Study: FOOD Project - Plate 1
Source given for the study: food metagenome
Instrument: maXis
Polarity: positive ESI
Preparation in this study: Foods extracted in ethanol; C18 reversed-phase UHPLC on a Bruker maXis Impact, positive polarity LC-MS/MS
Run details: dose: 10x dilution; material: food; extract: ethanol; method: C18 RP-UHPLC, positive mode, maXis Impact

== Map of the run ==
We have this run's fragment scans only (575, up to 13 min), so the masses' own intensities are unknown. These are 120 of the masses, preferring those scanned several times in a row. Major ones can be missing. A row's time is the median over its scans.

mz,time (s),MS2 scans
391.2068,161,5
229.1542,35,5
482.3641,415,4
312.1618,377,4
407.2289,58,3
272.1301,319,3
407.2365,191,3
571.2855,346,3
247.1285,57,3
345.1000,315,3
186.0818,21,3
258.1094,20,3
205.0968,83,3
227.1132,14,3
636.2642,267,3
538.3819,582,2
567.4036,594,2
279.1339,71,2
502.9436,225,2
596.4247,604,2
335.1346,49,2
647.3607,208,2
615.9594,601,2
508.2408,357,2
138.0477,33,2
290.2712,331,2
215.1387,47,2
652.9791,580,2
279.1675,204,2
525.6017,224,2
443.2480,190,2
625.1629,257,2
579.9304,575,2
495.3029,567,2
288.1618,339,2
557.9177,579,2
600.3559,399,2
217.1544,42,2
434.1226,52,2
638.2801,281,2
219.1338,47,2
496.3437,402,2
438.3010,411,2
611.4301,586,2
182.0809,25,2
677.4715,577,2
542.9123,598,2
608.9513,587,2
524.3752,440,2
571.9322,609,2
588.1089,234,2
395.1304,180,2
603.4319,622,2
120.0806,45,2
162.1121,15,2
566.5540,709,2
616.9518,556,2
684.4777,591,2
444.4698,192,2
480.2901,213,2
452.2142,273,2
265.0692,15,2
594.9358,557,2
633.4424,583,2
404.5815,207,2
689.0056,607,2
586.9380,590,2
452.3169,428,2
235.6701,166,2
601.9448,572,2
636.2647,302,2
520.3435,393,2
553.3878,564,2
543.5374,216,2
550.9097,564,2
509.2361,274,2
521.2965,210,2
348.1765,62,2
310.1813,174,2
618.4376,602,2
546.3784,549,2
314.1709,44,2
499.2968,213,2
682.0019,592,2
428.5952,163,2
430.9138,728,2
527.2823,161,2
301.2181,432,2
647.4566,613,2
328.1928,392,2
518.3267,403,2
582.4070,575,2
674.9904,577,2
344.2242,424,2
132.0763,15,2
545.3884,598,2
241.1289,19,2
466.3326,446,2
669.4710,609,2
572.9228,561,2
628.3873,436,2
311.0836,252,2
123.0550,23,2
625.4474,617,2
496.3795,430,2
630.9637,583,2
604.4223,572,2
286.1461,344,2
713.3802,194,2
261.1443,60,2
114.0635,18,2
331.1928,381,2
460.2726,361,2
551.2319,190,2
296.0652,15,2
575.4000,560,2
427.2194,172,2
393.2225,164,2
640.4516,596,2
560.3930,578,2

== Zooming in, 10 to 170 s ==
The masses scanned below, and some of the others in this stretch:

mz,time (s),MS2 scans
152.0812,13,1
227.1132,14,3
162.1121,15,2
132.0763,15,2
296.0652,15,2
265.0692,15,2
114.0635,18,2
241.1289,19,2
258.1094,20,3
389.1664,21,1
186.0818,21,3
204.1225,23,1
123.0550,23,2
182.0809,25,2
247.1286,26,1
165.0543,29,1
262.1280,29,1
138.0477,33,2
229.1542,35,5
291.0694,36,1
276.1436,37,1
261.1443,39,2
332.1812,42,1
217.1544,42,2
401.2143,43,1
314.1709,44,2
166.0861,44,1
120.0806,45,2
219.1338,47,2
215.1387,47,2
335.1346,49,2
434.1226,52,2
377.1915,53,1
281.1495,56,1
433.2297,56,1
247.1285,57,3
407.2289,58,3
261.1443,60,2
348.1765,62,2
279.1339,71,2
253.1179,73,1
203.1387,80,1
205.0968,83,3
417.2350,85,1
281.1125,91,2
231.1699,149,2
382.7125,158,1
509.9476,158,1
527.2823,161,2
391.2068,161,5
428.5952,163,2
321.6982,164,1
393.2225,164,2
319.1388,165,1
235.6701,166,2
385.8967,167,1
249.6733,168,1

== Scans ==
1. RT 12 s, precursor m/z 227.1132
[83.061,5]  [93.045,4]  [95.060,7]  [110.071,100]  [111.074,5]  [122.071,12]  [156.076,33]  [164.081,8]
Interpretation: [M+H]+ of C9H14N4O3, probably Carnosine, NCCC(=O)NC(Cc1cnc[nH]1)C(=O)O. (p = 0.88).
Structure candidates for C9H14N4O3 [M+H]+, most likely first: Carnosine, NCCC(=O)NC(Cc1cnc[nH]1)C(=O)O: 0.88; other: 0.12
Annotated peaks: 83.061 C4H7N2+ from *Cc1cnc[nH]1; 93.045 C5H5N2+; 95.060 C5H7N2+; 110.071 C5H8N3+ histidine immonium; 122.071 C6H8N3+; 156.076 C6H10N3O2+ from *NC(Cc1cnc[nH]1)C(=O)O; 164.081 C8H10N3O+

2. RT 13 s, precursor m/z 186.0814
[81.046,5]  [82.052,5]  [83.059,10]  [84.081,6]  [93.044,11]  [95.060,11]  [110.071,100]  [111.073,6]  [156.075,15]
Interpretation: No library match. No confident formula. Low-mass fragments fit 81.046 C4H5N2+.

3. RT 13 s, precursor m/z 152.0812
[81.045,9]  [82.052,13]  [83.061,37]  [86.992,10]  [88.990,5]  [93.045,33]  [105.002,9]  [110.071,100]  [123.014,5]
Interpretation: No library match. No confident formula. Mass differences fit C2H2O to 110.071. Low-mass fragments fit 83.061 C4H7N2+.

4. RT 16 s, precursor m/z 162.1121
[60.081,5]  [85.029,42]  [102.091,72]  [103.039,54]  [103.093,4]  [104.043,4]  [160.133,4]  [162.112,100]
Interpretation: Ion formula C7H16NO3+; adduct and structure open. (p = 0.92).
Annotated peaks: 60.081 C3H10N+; 85.029 C4H5O2+; 102.091 C5H12NO+; 103.039 C4H7O3+; 162.112 precursor

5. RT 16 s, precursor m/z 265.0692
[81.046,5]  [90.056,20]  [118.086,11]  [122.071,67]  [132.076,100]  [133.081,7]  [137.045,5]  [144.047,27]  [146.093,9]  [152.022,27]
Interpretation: Elutes with scan 1, and the two masses fit one molecule, C9H14N4O3, as [M+H]+ there and [M+K]+ here. Without that clue: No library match. Tentative formulas, best first: C9H9N6O4+, score 0.13. Low-mass fragments fit 118.086 C5H12NO2+, 90.056 C3H8NO2+, 81.046 C4H5N2+.

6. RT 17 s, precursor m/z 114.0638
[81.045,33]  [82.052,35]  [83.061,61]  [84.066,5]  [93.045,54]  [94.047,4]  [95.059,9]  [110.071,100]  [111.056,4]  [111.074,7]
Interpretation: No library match. No confident formula.

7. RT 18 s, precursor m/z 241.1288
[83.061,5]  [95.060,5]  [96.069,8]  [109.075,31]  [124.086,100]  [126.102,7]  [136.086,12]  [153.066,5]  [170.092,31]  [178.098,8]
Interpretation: C10H17N4O3+; most likely C10H16N4O3 as [M+H]+. No structure assigned. (p = 1.00).
Structure candidates for C10H16N4O3 [M+H]+, most likely first: Balenine, Cn1cnc(CC(NC(=O)CCN)C(=O)O)c1: 0.11; Anserine, Cn1cncc1CC(NC(=O)CCN)C(=O)O: 0.10; 2-(3-aminopropanoylamino)-3-(4H-imidazol-4-yl)butanoic acid, CC(C1C=NC=N1)C(NC(=O)CCN)C(=O)O: 0.05; other: 0.74
Annotated peaks: 83.061 C4H7N2+; 95.060 C5H7N2+; 109.075 C6H9N2+; 124.086 C6H10N3+; 153.066 C7H9N2O2+; 178.098 C9H12N3O+

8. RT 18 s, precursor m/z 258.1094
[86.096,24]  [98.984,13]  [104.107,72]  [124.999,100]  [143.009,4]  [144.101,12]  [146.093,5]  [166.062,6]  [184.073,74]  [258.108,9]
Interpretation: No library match. Tentative formulas, best first: C10H16N3O5+, score 0.19. Low-mass fragments fit 104.107 C5H14NO+, 86.096 C5H12N+.

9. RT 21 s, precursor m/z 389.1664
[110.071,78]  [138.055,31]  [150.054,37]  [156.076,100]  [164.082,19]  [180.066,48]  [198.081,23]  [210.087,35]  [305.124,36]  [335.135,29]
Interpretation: C15H25N4O8+; most likely C15H24N4O8 as [M+H]+. No structure assigned. (p = 0.99). Class: Peptidomimetics.
Structure candidates for C15H24N4O8 [M+H]+, most likely first: O=C(CCNCC(=O)C(O)C(O)C(O)CO)NC(Cc1cnc[nH]1)C(=O)O (in silico): 0.17; O=C(CCNCC1(O)OC(CO)C(O)C1O)NC(Cc1cnc[nH]1)C(=O)O (in silico): 0.03; other: 0.80
Annotated peaks: 110.071 C5H8N3+; 138.055 C7H8NO2+; 164.082 C8H10N3O+; 180.066 C9H10NO3+; 210.087 C9H12N3O3+; 335.135 C15H19N4O5+

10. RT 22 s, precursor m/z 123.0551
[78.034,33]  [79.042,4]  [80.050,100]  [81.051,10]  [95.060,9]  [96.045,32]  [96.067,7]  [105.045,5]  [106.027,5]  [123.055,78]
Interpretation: [M+H]+ of C6H6N2O: Nicotinamide, NC(=O)c1cccnc1. (p = 0.94). Class: Pyridines and derivatives.
Structure candidates for C6H6N2O [M+H]+, most likely first: Nicotinamide, NC(=O)c1cccnc1: 0.94; other: 0.06
Annotated peaks: 78.034 C5H4N+; 80.050 C5H6N+; 95.060 C5H7N2+; 96.045 C5H6NO+; 105.045 C6H5N2+; 123.055 precursor

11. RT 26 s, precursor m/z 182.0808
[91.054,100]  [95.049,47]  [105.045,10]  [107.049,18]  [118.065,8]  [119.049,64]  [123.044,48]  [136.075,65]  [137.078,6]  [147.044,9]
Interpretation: Tyrosine, C9H11NO3, [M+H]+, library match (level 2). SMILES c1cc(O)ccc1CC(N)C(=O)O.
Annotated peaks: 91.054 C7H7+ benzyl/tropylium; 95.049 C6H7O+ from *c1ccc(O)cc1; 107.049 C7H7O+ hydroxybenzyl; 118.065 C8H8N+; 119.049 C8H7O+; 123.044 C7H7O2+; 136.075 C8H10NO+ tyrosine immonium; 147.044 C9H7O2+

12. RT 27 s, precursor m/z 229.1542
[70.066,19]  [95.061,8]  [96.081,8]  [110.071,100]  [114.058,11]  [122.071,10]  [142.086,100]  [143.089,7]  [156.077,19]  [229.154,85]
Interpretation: [M]+ of C11H21N2O3, probably Tmap, CC(C(=O)N1CCCC1C(=O)[O-])[N+](C)(C)C.

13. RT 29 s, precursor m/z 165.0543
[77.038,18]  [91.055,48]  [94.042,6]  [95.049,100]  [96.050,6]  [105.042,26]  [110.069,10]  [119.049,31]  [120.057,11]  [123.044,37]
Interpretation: Comes out with scan 11, and together they fit one molecule, C9H11NO3, as [M+H]+ there and [M+H-NH3]+ here. So this ion is probably C9H9O3+.
Annotated peaks: 77.038 C6H5+; 91.055 C7H7+; 95.049 C6H7O+; 119.049 C8H7O+; 123.044 C7H7O2+

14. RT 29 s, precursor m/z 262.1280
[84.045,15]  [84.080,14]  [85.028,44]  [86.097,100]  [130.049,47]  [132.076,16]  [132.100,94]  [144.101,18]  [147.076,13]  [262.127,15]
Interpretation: Ion formula probably C11H20NO6+. This scan alone may not settle the call.

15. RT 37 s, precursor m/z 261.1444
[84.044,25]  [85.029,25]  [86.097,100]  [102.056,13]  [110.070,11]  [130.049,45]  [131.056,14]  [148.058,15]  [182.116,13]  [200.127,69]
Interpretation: C11H21N2O5+; most likely C11H20N2O5 as [M+H]+. No structure assigned. (p = 0.91).
Annotated peaks: 84.044 C4H6NO+; 85.029 C4H5O2+; 86.097 C5H12N+; 102.056 C4H8NO2+; 130.049 C5H8NO3+

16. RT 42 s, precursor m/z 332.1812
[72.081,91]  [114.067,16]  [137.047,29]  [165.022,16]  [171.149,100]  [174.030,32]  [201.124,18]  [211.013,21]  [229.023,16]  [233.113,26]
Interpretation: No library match. No confident formula. Low-mass fragments fit 72.081 C4H10N+.

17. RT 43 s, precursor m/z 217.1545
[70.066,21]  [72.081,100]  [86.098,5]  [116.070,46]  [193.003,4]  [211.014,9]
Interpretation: C10H21N2O3+; most likely C10H20N2O3 as [M+H]+. No structure assigned. (p = 0.97). Class: Carboxylic acids and derivatives.
Structure candidates for C10H20N2O3 [M+H]+, most likely first: Valylvaline, CC(C)C(N)C(=O)NC(C(=O)O)C(C)C: 0.16; other: 0.84
Annotated peaks: 70.066 C4H8N+; 72.081 C4H10N+; 86.098 C5H12N+; 116.070 C5H10NO2+

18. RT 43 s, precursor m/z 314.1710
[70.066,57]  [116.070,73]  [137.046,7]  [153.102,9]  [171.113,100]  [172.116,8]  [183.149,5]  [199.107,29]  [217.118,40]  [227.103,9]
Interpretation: Tentatively Pro-Thr-Pro, CC(O)C(NC(=O)C1CCCN1)C(=O)N1CCCC1C(=O)O or a related isomer (C14H23N3O5, [M+H]+). (p = 0.57). Class: Carboxylic acids and derivatives.
Annotated peaks: 70.066 C4H8N+; 116.070 C5H10NO2+; 137.046 C4H9O5+; 153.102 C8H13N2O+; 171.113 C8H15N2O2+; 183.149 C10H19N2O+; 199.107 C9H15N2O3+; 217.118 C9H17N2O4+; 227.103 C10H15N2O4+

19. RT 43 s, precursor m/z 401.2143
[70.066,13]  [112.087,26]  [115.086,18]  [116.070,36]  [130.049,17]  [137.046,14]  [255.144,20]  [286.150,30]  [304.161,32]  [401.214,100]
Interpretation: C16H29N6O6+; most likely C16H28N6O6 as [M+H]+. No structure assigned. (p = 0.97). Class: Polypeptides.
Annotated peaks: 70.066 C4H8N+; 112.087 C5H10N3+; 116.070 C5H10NO2+; 255.144 C6H19N6O5+; 286.150 C11H20N5O4+; 304.161 C11H22N5O5+; 401.214 precursor

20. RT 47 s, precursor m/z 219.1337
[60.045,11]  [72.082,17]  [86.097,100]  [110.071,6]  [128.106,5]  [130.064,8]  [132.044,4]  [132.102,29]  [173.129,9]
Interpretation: C9H19N2O4+; most likely C9H18N2O4 as [M+H]+. No structure assigned. (p = 0.98).
Annotated peaks: 60.045 C2H6NO+; 72.082 C4H10N+; 86.097 C5H12N+; 128.106 C7H14NO+; 132.102 C6H14NO2+; 173.129 C8H17N2O2+

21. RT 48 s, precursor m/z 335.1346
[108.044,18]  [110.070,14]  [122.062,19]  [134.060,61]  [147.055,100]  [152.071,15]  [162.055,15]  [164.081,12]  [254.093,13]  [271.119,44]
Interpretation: C15H19N4O5+; most likely C15H18N4O5 as [M+H]+. No structure assigned. (p = 0.75).
Annotated peaks: 122.062 C7H8NO+; 134.060 C8H8NO+; 147.055 C8H7N2O+; 152.071 C8H10NO2+; 162.055 C9H8NO2+; 254.093 C14H12N3O2+; 271.119 C14H15N4O2+

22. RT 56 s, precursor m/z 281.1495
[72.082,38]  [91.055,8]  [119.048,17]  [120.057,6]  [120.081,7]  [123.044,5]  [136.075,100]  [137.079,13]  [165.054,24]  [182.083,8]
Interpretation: C14H21N2O4+; most likely C14H20N2O4 as [M+H]+. No structure assigned. (p = 0.98).
Annotated peaks: 72.082 C4H10N+; 91.055 C7H7+; 120.081 C8H10N+; 123.044 C7H7O2+; 136.075 C8H10NO+; 182.083 C9H12NO3+

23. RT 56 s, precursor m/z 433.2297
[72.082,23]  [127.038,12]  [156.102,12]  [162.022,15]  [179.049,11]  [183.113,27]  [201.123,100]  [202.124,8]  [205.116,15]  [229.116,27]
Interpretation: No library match. No confident formula.

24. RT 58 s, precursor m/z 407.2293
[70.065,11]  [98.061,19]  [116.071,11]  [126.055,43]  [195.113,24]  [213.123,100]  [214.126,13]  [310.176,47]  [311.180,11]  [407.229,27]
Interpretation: C20H31N4O5+; most likely C20H30N4O5 as [M+H]+. No structure assigned. (p = 0.99).
Structure candidates for C20H30N4O5 [M+H]+, most likely first: O=C(O)C1CCCN1C(=O)C1CCCN1C(=O)C1CCCN1C(=O)C1CCCN1 (in silico): 0.22; O=C(OC(=O)C1CCCN1C(=O)C1CCCN1)C1CCCN1C(=O)C1CCCN1: 0.04; other: 0.74
Annotated peaks: 70.065 C4H8N+; 98.061 C5H8NO+; 116.071 C5H10NO2+; 126.055 C6H8NO2+; 195.113 C10H15N2O2+; 213.123 C10H17N2O3+; 310.176 C15H24N3O4+; 407.229 precursor

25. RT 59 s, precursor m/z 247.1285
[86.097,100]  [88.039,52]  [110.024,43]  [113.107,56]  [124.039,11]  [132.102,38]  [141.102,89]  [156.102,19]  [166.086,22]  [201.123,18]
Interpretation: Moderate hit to aspartylleucine, CC(C)CC(NC(=O)C(N)CC(=O)O)C(=O)O; C10H18N2O5 as [M+H]+. The formula is firmer than the structure.
Annotated peaks: 86.097 C5H12N+; 88.039 C3H6NO2+; 110.024 C5H4NO2+; 113.107 C6H13N2+; 132.102 C6H14NO2+; 141.102 C7H13N2O+; 156.102 C8H14NO2+; 166.086 C9H12NO2+; 201.123 C9H17N2O3+

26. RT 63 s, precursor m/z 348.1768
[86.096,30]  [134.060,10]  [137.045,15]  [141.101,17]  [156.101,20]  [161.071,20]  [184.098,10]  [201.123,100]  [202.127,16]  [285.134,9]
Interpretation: C14H26N3O7+; most likely C14H25N3O7 as [M+H]+. No structure assigned.

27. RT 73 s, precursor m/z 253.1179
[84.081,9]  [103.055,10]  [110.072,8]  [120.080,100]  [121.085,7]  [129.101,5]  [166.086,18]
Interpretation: Tentatively Ser-phe, NC(CO)C(=O)NC(Cc1ccccc1)C(=O)O or a related isomer (C12H16N2O4, [M+H]+). (p = 0.67).
Annotated peaks: 84.081 C5H10N+; 103.055 C8H7+; 120.080 C8H10N+

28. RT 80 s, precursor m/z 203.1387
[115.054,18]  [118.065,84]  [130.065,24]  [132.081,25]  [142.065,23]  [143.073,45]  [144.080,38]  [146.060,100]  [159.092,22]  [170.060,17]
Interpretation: Ion formula C9H19N2O3+; adduct and structure open. Some main peaks are unassigned, so the spectrum may be mixed.

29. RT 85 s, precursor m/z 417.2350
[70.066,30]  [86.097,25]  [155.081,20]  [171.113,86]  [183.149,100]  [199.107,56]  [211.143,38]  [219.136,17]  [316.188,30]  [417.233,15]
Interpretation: C18H33N4O7+; most likely C18H32N4O7 as [M+H]+. No structure assigned. (p = 0.99). Class: Polypeptides.
Structure candidates for C18H32N4O7 [M+H]+, most likely first: CC(C)CC(NC(=O)C1CCCN1C(=O)C(N)C(C)O)C(=O)NC(CO)C(=O)O (in silico): 0.08; CCC(C)C(NC(=O)C1CCCN1C(=O)C(N)C(C)O)C(=O)NC(CO)C(=O)O (in silico): 0.07; other: 0.85
Annotated peaks: 70.066 C4H8N+; 86.097 C5H12N+; 155.081 C7H11N2O2+; 171.113 C8H15N2O2+; 183.149 C10H19N2O+; 199.107 C9H15N2O3+; 219.136 C9H19N2O4+; 316.188 C14H26N3O5+; 417.233 precursor

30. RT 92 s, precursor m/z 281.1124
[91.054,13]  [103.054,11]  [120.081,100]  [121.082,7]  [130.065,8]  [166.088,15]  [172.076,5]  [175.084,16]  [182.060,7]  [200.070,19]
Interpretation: Asp-Phe, NC(CC(=O)O)C(=O)NC(Cc1ccccc1)C(=O)O or a close isomer (C13H16N2O5, [M+H]+). (p = 0.99).
Annotated peaks: 91.054 C7H7+; 103.054 C8H7+; 120.081 C8H10N+; 130.065 C9H8N+; 166.088 C9H12NO2+; 172.076 C11H10NO+; 182.060 C12H8NO+

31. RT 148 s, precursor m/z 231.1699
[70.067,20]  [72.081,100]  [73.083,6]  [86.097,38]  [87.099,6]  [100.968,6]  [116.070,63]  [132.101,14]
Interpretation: C11H23N2O3+; most likely C11H22N2O3 as [M+H]+. No structure assigned. (p = 0.99).
Annotated peaks: 72.081 C4H10N+; 86.097 C5H12N+; 116.070 C5H10NO2+

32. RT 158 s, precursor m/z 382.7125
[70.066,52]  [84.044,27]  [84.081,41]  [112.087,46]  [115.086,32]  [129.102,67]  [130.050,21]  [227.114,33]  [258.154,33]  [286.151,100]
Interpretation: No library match. No confident formula. Low-mass fragments fit 130.050 C5H8NO3+, 84.081 C5H10N+, 70.066 C4H8N+.

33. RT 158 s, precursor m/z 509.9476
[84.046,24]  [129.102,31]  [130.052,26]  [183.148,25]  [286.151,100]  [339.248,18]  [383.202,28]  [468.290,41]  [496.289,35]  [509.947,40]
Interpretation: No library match. No confident formula.

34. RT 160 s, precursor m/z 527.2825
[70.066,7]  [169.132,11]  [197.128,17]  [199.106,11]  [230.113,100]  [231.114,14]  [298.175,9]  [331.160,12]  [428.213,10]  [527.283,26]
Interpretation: C23H39N6O8+; most likely C23H38N6O8 as [M+H]+. No structure assigned. (p = 0.97). Class: Peptidomimetics.
Structure candidates for C23H38N6O8 [M+H]+, most likely first: CC(C)C(N)C(=O)N1CCCC1C(=O)NC(C(=O)N1CCCC1C(=O)NC(CC(N)=O)C(=O)O)C(C)O (in silico): 0.20; other: 0.80
Annotated peaks: 70.066 C4H8N+; 298.175 C9H24N5O6+; 428.213 C18H30N5O7+; 527.283 precursor

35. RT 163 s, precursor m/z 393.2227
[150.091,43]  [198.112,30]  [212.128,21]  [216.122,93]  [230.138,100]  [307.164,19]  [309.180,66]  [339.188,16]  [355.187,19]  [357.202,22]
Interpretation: C17H33N2O8+; most likely C17H32N2O8 as [M+H]+. No structure assigned.

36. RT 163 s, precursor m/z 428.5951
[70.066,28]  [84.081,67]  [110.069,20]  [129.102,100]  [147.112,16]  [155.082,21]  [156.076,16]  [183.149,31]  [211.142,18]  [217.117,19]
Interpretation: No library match. No confident formula. Low-mass fragments fit 84.081 C5H10N+, 70.066 C4H8N+.

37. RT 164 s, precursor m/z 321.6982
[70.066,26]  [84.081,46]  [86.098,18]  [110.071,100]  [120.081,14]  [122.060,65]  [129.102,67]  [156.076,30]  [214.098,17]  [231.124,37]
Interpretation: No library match. No confident formula. Low-mass fragments fit 86.098 C5H12N+, 84.081 C5H10N+, 70.066 C4H8N+.

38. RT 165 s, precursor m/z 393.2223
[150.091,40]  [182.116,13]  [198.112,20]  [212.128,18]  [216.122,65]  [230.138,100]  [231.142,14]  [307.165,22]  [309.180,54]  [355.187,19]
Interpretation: C17H33N2O8+; most likely C17H32N2O8 as [M+H]+. No structure assigned. (p = 0.95).
Annotated peaks: 150.091 C9H12NO+; 198.112 C10H16NO3+; 212.128 C11H18NO3+; 230.138 C11H20NO4+; 307.165 C16H23N2O4+

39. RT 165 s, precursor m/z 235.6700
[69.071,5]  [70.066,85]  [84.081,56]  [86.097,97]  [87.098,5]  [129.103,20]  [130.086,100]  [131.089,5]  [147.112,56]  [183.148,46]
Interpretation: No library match. No confident formula.

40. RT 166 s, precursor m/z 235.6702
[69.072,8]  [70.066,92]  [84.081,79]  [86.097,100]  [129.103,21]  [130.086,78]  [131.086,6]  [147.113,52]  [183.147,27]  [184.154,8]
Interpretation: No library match. No confident formula.

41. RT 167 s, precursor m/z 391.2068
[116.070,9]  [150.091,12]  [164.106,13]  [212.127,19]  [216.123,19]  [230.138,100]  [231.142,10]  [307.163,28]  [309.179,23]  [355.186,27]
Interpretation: C17H31N2O8+; most likely C17H30N2O8 as [M+H]+. No structure assigned. (p = 0.96).
Structure candidates for C17H30N2O8 [M+H]+, most likely first: CC(C)CC(NCC(=O)C(O)C(O)C(O)CO)C(=O)N1CCCC1C(=O)O (in silico): 0.12; CCC(C)C(NCC(=O)C(O)C(O)C(O)CO)C(=O)N1CCCC1C(=O)O (in silico): 0.04; other: 0.84
Annotated peaks: 116.070 C5H10NO2+; 216.123 C10H18NO4+; 355.186 C17H27N2O6+

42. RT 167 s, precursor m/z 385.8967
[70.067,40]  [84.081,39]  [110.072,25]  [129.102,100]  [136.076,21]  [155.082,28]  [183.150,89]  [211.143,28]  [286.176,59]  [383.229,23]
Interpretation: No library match. No confident formula. Low-mass fragments fit 84.081 C5H10N+, 70.067 C4H8N+.

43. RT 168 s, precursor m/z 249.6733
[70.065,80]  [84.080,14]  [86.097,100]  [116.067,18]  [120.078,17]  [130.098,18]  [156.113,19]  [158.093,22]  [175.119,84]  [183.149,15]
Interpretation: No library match. No confident formula.

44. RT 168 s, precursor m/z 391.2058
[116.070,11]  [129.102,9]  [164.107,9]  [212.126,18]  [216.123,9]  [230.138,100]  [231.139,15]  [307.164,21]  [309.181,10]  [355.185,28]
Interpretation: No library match. No confident formula. Mass differences fit 2 H2O to 355.185. Low-mass fragments fit 116.070 C5H10NO2+.

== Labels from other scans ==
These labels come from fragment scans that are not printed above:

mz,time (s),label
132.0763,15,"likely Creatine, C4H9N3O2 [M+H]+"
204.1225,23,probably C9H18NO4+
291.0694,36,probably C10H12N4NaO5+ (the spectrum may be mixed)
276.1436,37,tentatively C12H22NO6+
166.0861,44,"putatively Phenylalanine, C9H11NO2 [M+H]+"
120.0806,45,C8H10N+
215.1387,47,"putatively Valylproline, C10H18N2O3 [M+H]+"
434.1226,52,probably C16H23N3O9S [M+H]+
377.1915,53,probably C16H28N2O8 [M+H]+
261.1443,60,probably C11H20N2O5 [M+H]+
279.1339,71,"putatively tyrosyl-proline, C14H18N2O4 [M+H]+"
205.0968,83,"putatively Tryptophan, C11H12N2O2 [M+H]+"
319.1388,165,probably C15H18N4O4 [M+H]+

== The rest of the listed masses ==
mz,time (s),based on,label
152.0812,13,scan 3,unlabelled
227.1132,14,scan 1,"likely Carnosine, C9H14N4O3 [M+H]+"
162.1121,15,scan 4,C7H16NO3+
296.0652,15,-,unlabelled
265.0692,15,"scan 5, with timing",probably [M+K]+ of the molecule that gives 227.1132 (likely Carnosine)
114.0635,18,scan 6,unlabelled
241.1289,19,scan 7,probably C10H16N4O3 [M+H]+
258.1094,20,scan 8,unlabelled
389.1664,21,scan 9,probably C15H24N4O8 [M+H]+
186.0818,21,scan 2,unlabelled
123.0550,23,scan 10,"Nicotinamide, C6H6N2O [M+H]+"
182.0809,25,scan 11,"putatively Tyrosine, C9H11NO3 [M+H]+"
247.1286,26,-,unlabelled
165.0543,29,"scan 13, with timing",probably [M+H-NH3]+ of the molecule that gives 182.0809 (putatively Tyrosine)
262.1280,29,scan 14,tentatively C11H20NO6+
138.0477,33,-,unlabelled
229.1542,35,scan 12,"likely Tmap, C11H21N2O3 [M]+"
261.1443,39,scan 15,probably C11H20N2O5 [M+H]+
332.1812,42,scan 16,unlabelled
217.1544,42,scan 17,probably C10H20N2O3 [M+H]+
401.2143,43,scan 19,probably C16H28N6O6 [M+H]+
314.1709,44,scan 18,"tentatively Pro-Thr-Pro or an isomer, C14H23N3O5 [M+H]+"
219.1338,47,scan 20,probably C9H18N2O4 [M+H]+
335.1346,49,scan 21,probably C15H18N4O5 [M+H]+
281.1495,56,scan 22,probably C14H20N2O4 [M+H]+
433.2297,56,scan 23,unlabelled
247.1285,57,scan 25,"tentatively aspartylleucine or an isomer, C10H18N2O5 [M+H]+"
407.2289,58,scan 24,probably C20H30N4O5 [M+H]+
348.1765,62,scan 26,probably C14H25N3O7 [M+H]+
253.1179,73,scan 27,"tentatively Ser-phe or an isomer, C12H16N2O4 [M+H]+"
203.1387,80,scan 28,probably C9H19N2O3+ (the spectrum may be mixed)
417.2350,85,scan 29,probably C18H32N4O7 [M+H]+
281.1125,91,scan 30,"Asp-Phe or an isomer, C13H16N2O5 [M+H]+"
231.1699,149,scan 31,probably C11H22N2O3 [M+H]+
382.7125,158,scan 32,unlabelled
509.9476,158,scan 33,unlabelled
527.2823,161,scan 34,probably C23H38N6O8 [M+H]+
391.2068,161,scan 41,probably C17H30N2O8 [M+H]+
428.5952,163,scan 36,unlabelled
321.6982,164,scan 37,unlabelled
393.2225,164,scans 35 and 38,probably C17H32N2O8 [M+H]+
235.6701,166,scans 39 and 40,unlabelled
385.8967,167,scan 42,unlabelled
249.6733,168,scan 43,unlabelled

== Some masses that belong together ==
- At 14 s, 2 masses probably come from one molecule, likely Carnosine (C9H14N4O3): 227.1132 [M+H]+ and 265.0692 [M+K]+.
- At 25 s, 2 masses probably come from one molecule, putatively Tyrosine (C9H11NO3): 182.0809 [M+H]+ and 165.0543 [M+H-NH3]+.